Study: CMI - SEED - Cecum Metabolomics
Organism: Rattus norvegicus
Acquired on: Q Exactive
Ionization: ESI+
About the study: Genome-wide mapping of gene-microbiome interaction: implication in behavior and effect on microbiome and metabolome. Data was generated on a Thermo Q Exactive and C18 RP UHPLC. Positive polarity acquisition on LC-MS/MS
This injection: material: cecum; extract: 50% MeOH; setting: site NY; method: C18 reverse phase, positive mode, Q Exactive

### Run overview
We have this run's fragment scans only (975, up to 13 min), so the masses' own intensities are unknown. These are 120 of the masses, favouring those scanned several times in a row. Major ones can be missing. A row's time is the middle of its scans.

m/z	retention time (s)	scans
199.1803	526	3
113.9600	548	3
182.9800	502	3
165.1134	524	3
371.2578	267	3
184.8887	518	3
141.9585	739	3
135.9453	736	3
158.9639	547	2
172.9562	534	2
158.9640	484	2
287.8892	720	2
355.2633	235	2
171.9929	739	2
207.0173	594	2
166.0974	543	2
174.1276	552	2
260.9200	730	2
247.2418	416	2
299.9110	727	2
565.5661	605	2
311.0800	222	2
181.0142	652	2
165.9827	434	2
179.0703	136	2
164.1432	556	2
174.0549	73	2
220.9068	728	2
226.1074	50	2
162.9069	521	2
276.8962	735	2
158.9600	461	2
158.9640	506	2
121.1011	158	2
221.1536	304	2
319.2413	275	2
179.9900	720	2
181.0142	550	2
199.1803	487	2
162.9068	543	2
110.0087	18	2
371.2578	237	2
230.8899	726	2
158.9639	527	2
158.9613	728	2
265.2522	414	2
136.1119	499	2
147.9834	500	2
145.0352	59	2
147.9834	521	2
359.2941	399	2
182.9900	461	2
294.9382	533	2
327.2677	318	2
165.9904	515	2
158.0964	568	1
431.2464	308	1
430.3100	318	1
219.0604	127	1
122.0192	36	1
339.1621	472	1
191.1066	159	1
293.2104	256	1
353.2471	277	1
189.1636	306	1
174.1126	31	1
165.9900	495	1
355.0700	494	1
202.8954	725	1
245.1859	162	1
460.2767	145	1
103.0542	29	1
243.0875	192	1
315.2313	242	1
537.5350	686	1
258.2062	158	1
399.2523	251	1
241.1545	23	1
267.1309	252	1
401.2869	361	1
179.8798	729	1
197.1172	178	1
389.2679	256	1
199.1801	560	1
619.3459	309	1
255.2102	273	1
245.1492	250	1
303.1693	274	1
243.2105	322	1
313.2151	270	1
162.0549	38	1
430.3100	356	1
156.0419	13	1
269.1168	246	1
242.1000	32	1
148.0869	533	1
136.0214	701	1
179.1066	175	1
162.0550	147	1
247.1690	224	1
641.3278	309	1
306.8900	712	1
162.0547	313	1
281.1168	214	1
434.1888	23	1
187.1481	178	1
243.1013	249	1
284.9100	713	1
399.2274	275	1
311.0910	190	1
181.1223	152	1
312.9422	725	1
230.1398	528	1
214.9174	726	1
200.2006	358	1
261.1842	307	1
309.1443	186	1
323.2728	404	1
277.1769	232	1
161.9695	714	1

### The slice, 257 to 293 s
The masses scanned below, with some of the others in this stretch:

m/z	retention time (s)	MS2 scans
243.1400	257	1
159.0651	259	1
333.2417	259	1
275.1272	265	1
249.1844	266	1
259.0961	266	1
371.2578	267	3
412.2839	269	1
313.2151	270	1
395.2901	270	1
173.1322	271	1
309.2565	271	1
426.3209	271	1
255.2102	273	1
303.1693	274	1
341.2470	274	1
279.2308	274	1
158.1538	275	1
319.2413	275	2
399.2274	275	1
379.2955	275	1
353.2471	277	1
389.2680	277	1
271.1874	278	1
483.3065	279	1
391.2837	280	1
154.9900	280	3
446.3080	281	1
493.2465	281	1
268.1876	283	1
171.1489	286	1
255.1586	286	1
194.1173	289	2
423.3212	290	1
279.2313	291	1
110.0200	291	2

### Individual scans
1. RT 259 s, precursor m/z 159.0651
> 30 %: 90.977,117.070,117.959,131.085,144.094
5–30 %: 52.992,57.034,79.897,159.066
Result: Tentative composition C7H11O4+. This scan alone may not settle the call.

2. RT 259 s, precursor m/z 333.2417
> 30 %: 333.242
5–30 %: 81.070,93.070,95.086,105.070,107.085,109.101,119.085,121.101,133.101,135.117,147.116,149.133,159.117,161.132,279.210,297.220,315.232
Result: [M+H]+ of C21H32O3; a weak lead is Alfaxalone, CC(=O)C1CCC2C3CCC4CC(O)CCC4(C)C3C(=O)CC12C or something close to it. Confidence 0.66.
Fragment ions: 81.070: C6H9+ | 93.070: C7H9+ | 95.086: C7H11+ | 105.070: C8H9+ | 107.085: C8H11+ | 109.101: C8H13+ | 119.085: C9H11+ | 121.101: C9H13+ | 133.101: C10H13+ | 135.117: C10H15+ (loss of C11H18O3) | 147.116: C11H15+ (loss of C10H18O3) | 149.133: C11H17+ (loss of C10H16O3) | 159.117: C12H15+ (loss of C9H18O3) | 161.132: C12H17+ (loss of C9H16O3) | 279.210: C21H27+ (loss of 3 H2O) | 297.220: C21H29O+ (loss of 2 H2O) | 315.232: C21H31O2+ (loss of H2O) | 333.242: C21H33O3+ (precursor)
Ranked candidates for C21H32O3 [M+H]+: Alfaxalone, CC(=O)C1CCC2C3CCC4CC(O)CCC4(C)C3C(=O)CC12C 44% | CC(=O)C1CCC2C3CCC4CC(O)CCC4(C)C3C3OC3C12C 7% | CC(=O)C1CCC2C3CCC4CC(O)CCC4(C)C34OC4CC12C 5% | CC1OC2C(=O)C3C(CCC4CC(O)CCC43C)C3CCC1C23C 5% | CC(=O)C1CCC2C3CCC4CCC(O)CC4(C)C3C(=O)CC12C 5% | something else 34%

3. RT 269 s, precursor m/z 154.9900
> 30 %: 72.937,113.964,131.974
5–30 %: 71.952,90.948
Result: Reads as inorganic or metal-containing ion. Confidence 0.80.

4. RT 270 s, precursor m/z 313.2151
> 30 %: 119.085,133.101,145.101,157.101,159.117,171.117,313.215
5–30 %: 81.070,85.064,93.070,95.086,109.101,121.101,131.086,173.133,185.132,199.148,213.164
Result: Tentative composition C21H29O2+. Confidence 0.81.
Fragment ions: 81.070: C6H9+ | 85.064: C5H9O+ | 93.070: C7H9+ | 95.086: C7H11+ | 109.101: C8H13+ | 119.085: C9H11+ (loss of C12H18O2) | 121.101: C9H13+ (loss of C12H16O2) | 131.086: C10H11+ (loss of C11H18O2) | 133.101: C10H13+ (loss of C11H16O2) | 145.101: C11H13+ (loss of C10H16O2) | 157.101: C12H13+ (loss of C9H16O2) | 159.117: C12H15+ (loss of C9H14O2) | 171.117: C13H15+ (loss of C8H14O2) | 173.133: C13H17+ (loss of C8H12O2) | 185.132: C14H17+ (loss of C7H12O2) | 199.148: C15H19+ (loss of C6H10O2) | 213.164: C16H21+ (loss of C5H8O2) | 313.215: C21H29O2+ (precursor)

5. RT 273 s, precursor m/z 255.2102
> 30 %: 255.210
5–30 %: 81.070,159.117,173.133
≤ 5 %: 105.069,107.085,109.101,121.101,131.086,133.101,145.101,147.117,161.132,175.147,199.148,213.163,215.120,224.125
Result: [M+H-2H2O]+ of C19H30O2; a weak lead is androst-5-en-3beta,17beta-diol, CC12CCC(O)CC1=CCC1C2CCC2(C)C(O)CCC12 or something close to it. Confidence 0.53. Likely class: Steroids and steroid derivatives.
Fragment ions: 81.070: C6H9+ (loss of C13H18) | 105.069: C8H9+ (loss of C11H18) | 107.085: C8H11+ (loss of C11H16) | 109.101: C8H13+ (loss of C11H14) | 121.101: C9H13+ (loss of C10H14) | 131.086: C10H11+ (loss of C9H16) | 133.101: C10H13+ (loss of C9H14) | 145.101: C11H13+ (loss of C8H14) | 147.117: C11H15+ (loss of C8H12) | 159.117: C12H15+ (loss of C7H12) | 161.132: C12H17+ (loss of C7H10) | 173.133: C13H17+ (loss of C6H10) | 175.147: C13H19+ (loss of C6H8) | 199.148: C15H19+ (loss of C4H8) | 213.163: C16H21+ (loss of C3H6) | 255.210: C19H27+ (precursor)
Ranked candidates for C19H30O2 [M+H-2H2O]+: androst-5-en-3beta,17beta-diol, CC12CCC(O)CC1=CCC1C2CCC2(C)C(O)CCC12 37% | CC12C=CCC1C1C(O)CC3CC(O)CCC3(C)C1CC2 13% | Cetadiol, CC12CCC3C(CC=C4CC(O)CCC43C)C1CC(O)C2 5% | something else 45%

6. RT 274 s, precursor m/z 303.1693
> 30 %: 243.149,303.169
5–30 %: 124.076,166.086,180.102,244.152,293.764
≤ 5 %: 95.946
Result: [M+H]+ of C17H22N2O3; a weak lead is CCC1=C(C)C(=O)NC1=Cc1[nH]c(C)c(CCC(=O)O)c1C or something close to it. Confidence 0.51. Likely class: Tetrapyrroles and derivatives.
Fragment ions: 124.076: C7H10NO+ (loss of C10H13NO2) | 166.086: C9H12NO2+ (loss of C8H11NO) | 180.102: C10H14NO2+ (loss of C7H9NO) | 243.149: C15H19N2O+ (loss of C2H4O2) | 303.169: C17H23N2O3+ (precursor)
Ranked candidates for C17H22N2O3 [M+H]+: CCC1=C(C)C(=O)NC1=Cc1[nH]c(C)c(CCC(=O)O)c1C 29% | CCC1=C(CC)C(=Cc2[nH]cc(CCC(=O)O)c2C)NC1=O 5% | CCC1=C(C)C(=O)NC1=Cc1cc(C)c(CCCC(=O)O)[nH]1 4% | something else 62%

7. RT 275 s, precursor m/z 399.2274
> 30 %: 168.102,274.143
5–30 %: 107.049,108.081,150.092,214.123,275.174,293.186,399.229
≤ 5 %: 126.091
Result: Likely formula C23H30N2O4 ([M+H]+, ion C23H31N2O4+). Confidence 0.83.
Fragment ions: 107.049: C7H7O+ | 108.081: C7H10N+ | 126.091: C7H12NO+ | 150.092: C9H12NO+ | 168.102: C9H14NO2+ | 214.123: C14H16NO+ (loss of C9H15NO3) | 274.143: C16H20NO3+ (loss of C7H11NO) | 293.186: C16H25N2O3+ (loss of C7H6O) | 399.229: C23H31N2O4+ (precursor)

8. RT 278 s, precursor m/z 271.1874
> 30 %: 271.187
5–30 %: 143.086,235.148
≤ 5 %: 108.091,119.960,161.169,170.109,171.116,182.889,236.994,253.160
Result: Unknown.

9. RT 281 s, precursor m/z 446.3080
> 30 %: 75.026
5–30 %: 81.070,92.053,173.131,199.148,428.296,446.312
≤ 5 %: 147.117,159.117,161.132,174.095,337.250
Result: Tentative composition C27H44NO2S+. Confidence 0.72.
Fragment ions: 75.026: C3H7S+ | 81.070: C6H9+ | 92.053: C3H10NS+ | 147.117: C11H15+ | 159.117: C12H15+ | 161.132: C12H17+ | 174.095: C8H16NOS+ | 199.148: C15H19+ | 428.296: C27H42NOS+ (loss of H2O) | 446.312: C27H44NO2S+ (precursor)
Ranked candidates: CSCCNC(=O)CCC(C)C1CCC2C3C(O)C(O)C4CC(O)CCC4(C)C3CCC12C as [M+H-2H2O]+ 17% | CSCCNC(=O)CCC(C)C1CCC2C3C(O)CC4CC(=O)CCC4(C)C3CCC12C as [M+H-H2O]+ (in silico) 6% | something else 77%

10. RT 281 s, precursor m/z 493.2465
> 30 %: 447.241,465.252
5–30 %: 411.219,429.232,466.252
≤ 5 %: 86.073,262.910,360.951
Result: Precursor loses CO to 465.252, CH2O2 to 447.241, CH2O2 + H2O to 429.232. Ranked ion formulas (unconfirmed): C23H41O9S+ 0.14.

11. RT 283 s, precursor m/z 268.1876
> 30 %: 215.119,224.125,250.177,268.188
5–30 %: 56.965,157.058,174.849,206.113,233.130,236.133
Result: Tentative composition C13H27NNaO3+. This scan alone may not settle the call. Confidence 0.85.
Fragment ions: 224.125: C10H19NNaO3+ (loss of C3H8) | 250.177: C13H25NNaO2+ (loss of H2O) | 268.188: C13H27NNaO3+ (precursor)

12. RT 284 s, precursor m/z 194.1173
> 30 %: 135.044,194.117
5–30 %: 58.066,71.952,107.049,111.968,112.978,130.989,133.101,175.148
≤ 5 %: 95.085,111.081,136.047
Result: Likely formula C11H16NO2 ([M]+, ion C11H16NO2+). Confidence 0.79.
Fragment ions: 58.066: C3H8N+ (loss of C8H8O2) | 95.085: C7H11+ (loss of C4H5NO2) | 107.049: C7H7O+ (loss of C4H9NO) | 111.081: C7H11O+ (loss of C4H5NO) | 133.101: C10H13+ (loss of CH3NO2) | 135.044: C8H7O2+ (loss of C3H9N) | 194.117: C11H16NO2+ (precursor)
Ranked candidates for C11H16NO2 [M]+: (4-carboxyphenyl)methyl-trimethylazanium, C[N+](C)(C)Cc1ccc(C(=O)O)cc1 48% | (3-carboxyphenyl)methyl-trimethylazanium, C[N+](C)(C)Cc1cccc(C(=O)O)c1 3% | something else 49%

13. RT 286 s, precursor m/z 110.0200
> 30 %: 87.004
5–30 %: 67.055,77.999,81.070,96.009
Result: Unassigned.

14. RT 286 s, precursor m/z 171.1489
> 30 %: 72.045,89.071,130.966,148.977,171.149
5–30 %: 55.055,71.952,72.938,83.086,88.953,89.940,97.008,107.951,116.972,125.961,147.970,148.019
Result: Tentative composition C9H19N2O+.

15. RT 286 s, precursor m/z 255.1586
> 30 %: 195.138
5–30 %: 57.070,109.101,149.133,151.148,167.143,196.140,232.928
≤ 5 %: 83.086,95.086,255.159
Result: Likely formula C14H22O4 ([M+H]+, ion C14H23O4+). Confidence 0.88.
Fragment ions: 57.070: C4H9+ (loss of C10H14O4) | 83.086: C6H11+ (loss of C8H12O4) | 95.086: C7H11+ (loss of C7H12O4) | 109.101: C8H13+ (loss of C6H10O4) | 149.133: C11H17+ (loss of C3H6O4) | 151.148: C11H19+ (loss of C3H4O4) | 167.143: C11H19O+ (loss of C3H4O3) | 195.138: C12H19O2+ (loss of C2H4O2) | 255.159: C14H23O4+ (precursor)

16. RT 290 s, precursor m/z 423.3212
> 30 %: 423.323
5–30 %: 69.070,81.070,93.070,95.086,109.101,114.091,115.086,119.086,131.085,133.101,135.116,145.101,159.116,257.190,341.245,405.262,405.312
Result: Likely formula C24H42N2O4 ([M+H]+, ion C24H43N2O4+). This scan alone may not settle the call. Confidence 0.82.
Fragment ions: 69.070: C5H9+ | 81.070: C6H9+ | 93.070: C7H9+ | 95.086: C7H11+ | 109.101: C8H13+ | 114.091: C6H12NO+ | 115.086: C5H11N2O+ | 119.086: C9H11+ | 131.085: C10H11+ | 133.101: C10H13+ | 145.101: C11H13+ | 159.116: C12H15+ | 405.312: C24H41N2O3+ (loss of H2O) | 423.323: C24H43N2O4+ (precursor)

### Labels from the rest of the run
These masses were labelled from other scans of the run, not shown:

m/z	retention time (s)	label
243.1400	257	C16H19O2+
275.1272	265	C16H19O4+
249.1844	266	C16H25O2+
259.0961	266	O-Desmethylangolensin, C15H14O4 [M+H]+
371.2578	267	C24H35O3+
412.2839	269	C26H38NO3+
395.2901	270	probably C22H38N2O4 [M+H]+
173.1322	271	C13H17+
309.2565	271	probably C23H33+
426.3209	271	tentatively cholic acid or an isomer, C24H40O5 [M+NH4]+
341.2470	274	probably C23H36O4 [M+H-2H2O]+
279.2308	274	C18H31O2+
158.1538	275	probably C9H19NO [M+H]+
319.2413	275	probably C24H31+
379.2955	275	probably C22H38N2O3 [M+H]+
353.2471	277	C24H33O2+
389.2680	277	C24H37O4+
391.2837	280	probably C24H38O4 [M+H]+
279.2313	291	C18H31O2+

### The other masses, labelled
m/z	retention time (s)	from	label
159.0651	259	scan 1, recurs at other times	tentatively C7H11O4+ (perhaps background, or a peak's tail)
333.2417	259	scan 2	tentatively Alfaxalone or an isomer, C21H32O3 [M+H]+
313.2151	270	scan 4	tentatively C21H29O2+
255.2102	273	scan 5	tentatively androst-5-en-3beta,17beta-diol or an isomer, C19H30O2 [M+H-2H2O]+
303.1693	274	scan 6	tentatively CCC1=C(C)C(=O)NC1=Cc1[nH]c(C)c(CCC(=O)O)c1C or an isomer, C17H22N2O3 [M+H]+
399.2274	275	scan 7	probably C23H30N2O4 [M+H]+
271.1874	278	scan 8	unknown
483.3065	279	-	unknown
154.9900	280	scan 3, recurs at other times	probably an inorganic or metal-containing ion (perhaps background, or a peak's tail)
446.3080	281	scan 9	tentatively C27H44NO2S+
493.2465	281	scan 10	unknown
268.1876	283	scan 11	tentatively C13H27NNaO3+
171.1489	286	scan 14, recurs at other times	tentatively C9H19N2O+ (perhaps background, or a peak's tail)
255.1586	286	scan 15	probably C14H22O4 [M+H]+
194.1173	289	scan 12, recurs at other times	probably C11H16NO2 [M]+ (perhaps background, or a peak's tail)
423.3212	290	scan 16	probably C24H42N2O4 [M+H]+
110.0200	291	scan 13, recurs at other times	unknown (perhaps background, or a peak's tail)